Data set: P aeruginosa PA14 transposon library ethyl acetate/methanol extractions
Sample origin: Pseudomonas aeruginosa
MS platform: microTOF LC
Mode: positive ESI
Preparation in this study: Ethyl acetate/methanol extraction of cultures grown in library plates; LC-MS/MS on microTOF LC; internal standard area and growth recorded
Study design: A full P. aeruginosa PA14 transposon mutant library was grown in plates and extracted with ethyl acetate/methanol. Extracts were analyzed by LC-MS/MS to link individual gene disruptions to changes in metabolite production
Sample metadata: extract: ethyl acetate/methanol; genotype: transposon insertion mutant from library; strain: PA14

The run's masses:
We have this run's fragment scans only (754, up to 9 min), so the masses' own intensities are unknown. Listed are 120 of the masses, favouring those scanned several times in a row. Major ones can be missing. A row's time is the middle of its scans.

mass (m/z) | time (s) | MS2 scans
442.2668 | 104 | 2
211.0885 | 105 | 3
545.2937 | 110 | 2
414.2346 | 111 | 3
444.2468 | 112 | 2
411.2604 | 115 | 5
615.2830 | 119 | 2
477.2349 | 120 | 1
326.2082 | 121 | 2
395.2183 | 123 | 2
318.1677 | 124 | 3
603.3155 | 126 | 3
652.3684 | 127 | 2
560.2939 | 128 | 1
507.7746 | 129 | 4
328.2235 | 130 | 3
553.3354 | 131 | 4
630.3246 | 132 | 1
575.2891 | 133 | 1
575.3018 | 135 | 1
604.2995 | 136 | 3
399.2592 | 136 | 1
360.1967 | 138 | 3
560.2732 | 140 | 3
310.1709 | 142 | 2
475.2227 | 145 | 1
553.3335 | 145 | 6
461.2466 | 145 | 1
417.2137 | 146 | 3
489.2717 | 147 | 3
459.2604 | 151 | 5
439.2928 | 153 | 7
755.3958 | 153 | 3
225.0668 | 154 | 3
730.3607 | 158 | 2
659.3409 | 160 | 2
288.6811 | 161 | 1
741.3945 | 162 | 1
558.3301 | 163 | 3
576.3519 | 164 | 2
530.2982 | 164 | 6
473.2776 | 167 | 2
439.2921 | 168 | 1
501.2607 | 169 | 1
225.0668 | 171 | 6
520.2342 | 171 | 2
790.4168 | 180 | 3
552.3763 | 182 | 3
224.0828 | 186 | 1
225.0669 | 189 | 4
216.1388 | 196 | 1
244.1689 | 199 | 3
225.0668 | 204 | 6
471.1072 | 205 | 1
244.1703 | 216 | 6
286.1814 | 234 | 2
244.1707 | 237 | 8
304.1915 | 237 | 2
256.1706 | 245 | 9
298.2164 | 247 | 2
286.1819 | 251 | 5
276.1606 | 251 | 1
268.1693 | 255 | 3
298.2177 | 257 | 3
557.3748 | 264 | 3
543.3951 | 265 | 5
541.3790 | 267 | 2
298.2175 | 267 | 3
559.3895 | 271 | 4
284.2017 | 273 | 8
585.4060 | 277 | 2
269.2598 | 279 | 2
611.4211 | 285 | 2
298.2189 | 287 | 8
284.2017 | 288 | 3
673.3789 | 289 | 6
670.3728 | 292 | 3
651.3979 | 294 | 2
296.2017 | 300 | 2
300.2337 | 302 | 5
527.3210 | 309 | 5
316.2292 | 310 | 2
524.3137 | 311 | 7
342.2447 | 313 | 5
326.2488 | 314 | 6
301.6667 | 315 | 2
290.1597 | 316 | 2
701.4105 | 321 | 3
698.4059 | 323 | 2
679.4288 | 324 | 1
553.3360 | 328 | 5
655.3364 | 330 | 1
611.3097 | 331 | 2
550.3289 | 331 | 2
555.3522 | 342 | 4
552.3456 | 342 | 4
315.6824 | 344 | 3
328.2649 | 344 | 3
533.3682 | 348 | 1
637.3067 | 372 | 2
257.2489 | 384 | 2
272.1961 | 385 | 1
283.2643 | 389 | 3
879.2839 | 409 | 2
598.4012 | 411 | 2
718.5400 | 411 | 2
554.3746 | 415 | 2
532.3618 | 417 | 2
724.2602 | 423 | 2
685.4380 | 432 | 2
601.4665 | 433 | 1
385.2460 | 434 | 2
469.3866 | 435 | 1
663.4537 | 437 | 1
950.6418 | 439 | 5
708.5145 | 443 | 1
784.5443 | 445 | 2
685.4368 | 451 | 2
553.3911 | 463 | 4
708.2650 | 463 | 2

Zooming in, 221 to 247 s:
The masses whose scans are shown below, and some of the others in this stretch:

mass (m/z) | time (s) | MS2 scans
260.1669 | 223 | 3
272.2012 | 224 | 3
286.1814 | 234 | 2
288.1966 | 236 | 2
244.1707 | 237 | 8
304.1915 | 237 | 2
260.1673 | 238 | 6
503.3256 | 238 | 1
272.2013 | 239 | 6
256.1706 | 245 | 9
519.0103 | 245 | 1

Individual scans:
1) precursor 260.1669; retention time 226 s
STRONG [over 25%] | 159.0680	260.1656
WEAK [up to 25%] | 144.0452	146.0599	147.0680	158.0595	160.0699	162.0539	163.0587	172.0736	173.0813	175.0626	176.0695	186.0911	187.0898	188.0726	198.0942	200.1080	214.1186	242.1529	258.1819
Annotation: Likely calcium adduct ion: CaC15H26N+.

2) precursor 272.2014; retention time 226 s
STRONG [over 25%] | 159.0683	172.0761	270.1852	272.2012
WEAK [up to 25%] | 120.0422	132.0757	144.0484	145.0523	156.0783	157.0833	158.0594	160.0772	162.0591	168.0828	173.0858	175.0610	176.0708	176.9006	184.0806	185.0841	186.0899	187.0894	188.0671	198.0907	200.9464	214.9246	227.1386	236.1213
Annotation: Tentative composition C18H26NO+. A better scan would help confirm this.

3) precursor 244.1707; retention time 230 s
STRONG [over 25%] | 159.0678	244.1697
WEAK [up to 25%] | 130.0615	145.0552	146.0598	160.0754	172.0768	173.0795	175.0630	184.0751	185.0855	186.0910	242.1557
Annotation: C16H22NO+; most likely C16H21NO as [M+H]+. No structure assigned. A better scan would help confirm this.
Structure candidates for C16H21NO [M+H]+, most likely first:
- HHQ, CCCCCCCc1cc(=O)c2ccccc2[nH]1, p=13%
- 2-(5-methylhexyl)-1H-quinolin-4-one, CC(C)CCCCc1cc(=O)c2ccccc2[nH]1, p=5%
- 2-hexyl-3-methyl-1H-quinolin-4-one, CCCCCCc1[nH]c2ccccc2c(=O)c1C (in silico), p=3%
- none of these, p=79%
Peaks:
- 146.0598 = C9H8NO+ (loss of C7H14)
- 160.0754 = C10H10NO+ (loss of C6H12)
- 172.0768 = C11H10NO+ (loss of C5H12)
- 244.1697 = C16H22NO+ precursor

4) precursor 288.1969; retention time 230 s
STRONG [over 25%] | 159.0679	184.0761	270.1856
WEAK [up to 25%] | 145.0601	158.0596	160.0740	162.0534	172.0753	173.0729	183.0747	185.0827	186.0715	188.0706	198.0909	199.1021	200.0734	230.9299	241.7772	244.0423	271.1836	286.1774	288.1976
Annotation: Composition C18H26NO2+; not identified further. Likely class: Quinolines and derivatives. A better scan would help confirm this.
Peaks:
- 158.0596 = C10H8NO+
- 162.0534 = C9H8NO2+
- 172.0753 = C11H10NO+
- 188.0706 = C11H10NO2+
- 270.1856 = C18H24NO+ (loss of H2O)
- 288.1976 = C18H26NO2+ precursor

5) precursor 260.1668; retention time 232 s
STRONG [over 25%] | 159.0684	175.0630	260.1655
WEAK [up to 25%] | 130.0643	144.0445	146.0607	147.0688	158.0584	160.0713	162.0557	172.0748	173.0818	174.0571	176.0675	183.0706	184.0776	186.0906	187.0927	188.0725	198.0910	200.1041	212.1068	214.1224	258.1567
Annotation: Likely calcium adduct ion: CaC15H26N+.

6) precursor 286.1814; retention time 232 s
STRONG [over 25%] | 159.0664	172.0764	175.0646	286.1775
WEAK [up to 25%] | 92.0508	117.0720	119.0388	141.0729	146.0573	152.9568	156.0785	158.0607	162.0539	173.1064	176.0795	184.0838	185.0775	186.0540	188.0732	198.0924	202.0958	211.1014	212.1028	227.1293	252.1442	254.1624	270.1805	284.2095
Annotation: Tentative composition C18H24NO2+.

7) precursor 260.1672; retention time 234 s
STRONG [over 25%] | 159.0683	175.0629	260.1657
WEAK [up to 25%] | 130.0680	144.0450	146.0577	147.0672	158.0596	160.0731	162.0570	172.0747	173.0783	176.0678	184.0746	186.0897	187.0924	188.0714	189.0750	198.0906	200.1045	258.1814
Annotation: Likely calcium adduct ion: CaC15H26N+.

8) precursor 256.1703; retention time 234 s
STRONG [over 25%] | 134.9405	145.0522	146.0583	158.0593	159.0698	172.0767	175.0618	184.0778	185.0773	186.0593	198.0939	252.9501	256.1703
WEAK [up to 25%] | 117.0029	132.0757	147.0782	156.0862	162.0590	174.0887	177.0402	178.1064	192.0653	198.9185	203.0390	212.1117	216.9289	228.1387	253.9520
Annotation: Composition C17H22NO+; not identified further. Much of the strong signal is not assigned to this ion.

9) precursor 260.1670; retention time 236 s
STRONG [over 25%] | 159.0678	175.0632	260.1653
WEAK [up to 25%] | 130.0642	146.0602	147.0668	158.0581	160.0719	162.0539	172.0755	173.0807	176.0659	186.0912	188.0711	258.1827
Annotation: Likely calcium adduct ion: CaC15H26N+.

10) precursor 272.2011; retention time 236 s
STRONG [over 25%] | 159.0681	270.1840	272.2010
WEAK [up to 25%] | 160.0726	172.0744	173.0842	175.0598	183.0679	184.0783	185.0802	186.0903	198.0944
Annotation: C18H26NO+; most likely C18H25NO as [M+H]+. No structure assigned. A better scan would help confirm this.
Structure candidates for C18H25NO [M+H]+, most likely first:
- 2-Nonylquinolin-4(1h)-One, CCCCCCCCCc1cc(=O)c2ccccc2[nH]1, p=11%
- 3-methyl-2-octyl-1H-quinolin-4-one, CCCCCCCCc1[nH]c2ccccc2c(=O)c1C, p=4%
- none of these, p=85%
Peaks:
- 172.0744 = C11H10NO+
- 186.0903 = C12H12NO+ (loss of C6H14)
- 272.2010 = C18H26NO+ precursor

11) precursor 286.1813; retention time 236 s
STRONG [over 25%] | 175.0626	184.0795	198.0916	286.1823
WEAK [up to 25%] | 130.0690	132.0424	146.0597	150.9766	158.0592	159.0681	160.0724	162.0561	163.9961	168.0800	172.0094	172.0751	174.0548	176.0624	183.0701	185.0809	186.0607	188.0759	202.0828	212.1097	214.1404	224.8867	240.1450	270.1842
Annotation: Tentatively 1-hydroxy-2-(non-1-en-1-yl)quinolin-4-one, CCCCCCCC=Cc1cc(=O)c2ccccc2n1O (C18H23NO2, [M+H]+).

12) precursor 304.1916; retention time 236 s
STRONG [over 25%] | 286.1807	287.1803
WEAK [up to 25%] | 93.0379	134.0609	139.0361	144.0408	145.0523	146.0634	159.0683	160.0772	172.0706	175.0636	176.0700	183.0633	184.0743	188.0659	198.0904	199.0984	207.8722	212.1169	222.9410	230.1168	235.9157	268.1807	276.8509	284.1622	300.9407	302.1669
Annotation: Tentative composition C18H26NO3+.
Peaks:
- 134.0609 = C8H8NO+
- 160.0772 = C10H10NO+
- 176.0700 = C10H10NO2+
- 230.1168 = C14H16NO2+ (loss of C4H10O)
- 286.1807 = C18H24NO2+ (loss of H2O)

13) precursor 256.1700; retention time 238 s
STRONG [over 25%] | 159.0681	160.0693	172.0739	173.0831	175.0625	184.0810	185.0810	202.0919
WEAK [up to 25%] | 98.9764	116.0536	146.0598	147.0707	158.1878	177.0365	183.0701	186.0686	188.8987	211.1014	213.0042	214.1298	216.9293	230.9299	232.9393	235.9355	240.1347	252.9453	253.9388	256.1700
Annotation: Tentative composition C17H22NO+. Much of the strong signal is not assigned to this ion.

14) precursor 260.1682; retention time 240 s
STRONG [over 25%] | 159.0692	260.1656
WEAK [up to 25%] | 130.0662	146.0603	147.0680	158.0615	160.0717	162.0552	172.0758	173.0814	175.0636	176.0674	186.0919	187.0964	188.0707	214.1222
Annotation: Likely calcium adduct ion: CaC15H26N+.

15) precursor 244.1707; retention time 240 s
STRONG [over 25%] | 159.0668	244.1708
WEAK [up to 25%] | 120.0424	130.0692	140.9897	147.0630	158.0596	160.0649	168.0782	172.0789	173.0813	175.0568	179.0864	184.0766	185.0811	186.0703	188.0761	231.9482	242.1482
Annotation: Tentative composition C16H22NO+. A better scan would help confirm this.

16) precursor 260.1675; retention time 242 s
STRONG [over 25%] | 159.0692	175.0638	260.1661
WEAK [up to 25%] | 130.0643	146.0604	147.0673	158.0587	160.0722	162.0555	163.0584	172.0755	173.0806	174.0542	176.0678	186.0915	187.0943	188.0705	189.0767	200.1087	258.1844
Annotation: Likely calcium adduct ion: CaC15H26N+.

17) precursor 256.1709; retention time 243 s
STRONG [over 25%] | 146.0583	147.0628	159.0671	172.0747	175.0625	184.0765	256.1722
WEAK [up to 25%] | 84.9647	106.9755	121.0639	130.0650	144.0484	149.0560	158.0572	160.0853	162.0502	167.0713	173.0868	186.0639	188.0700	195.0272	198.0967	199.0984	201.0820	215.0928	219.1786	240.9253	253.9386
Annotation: Likely calcium adduct ion: CaC13H28O2+.

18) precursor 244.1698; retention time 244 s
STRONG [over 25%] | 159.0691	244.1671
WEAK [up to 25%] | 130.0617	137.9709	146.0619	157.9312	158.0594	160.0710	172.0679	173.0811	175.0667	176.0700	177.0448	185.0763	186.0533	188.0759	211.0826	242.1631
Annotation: C16H22NO+; most likely C16H21NO as [M+H]+. No structure assigned.

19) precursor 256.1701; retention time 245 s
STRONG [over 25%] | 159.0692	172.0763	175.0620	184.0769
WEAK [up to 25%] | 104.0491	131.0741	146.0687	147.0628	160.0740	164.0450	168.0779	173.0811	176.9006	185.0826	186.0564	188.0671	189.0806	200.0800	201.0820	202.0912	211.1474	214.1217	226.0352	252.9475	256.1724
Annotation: Likely calcium adduct ion: CaC13H28O2+.

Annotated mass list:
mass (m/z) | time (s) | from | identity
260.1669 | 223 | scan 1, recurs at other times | probably a calcium adduct ion (perhaps background, or a peak's tail)
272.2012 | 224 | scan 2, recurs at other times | tentatively C18H26NO+ (perhaps background, or a peak's tail)
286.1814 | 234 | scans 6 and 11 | tentatively 1-hydroxy-2-(non-1-en-1-yl)quinolin-4-one, C18H23NO2 [M+H]+
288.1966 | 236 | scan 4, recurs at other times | probably C18H26NO2+ (perhaps background, or a peak's tail)
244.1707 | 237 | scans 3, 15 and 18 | probably C16H21NO [M+H]+
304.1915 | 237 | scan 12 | tentatively C18H26NO3+
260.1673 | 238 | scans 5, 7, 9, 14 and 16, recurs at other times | probably a calcium adduct ion (perhaps background, or a peak's tail)
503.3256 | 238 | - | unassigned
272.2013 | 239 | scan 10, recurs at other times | probably C18H25NO [M+H]+ (perhaps background, or a peak's tail)
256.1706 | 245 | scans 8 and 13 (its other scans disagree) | probably C17H22NO+ (the spectrum may be mixed)
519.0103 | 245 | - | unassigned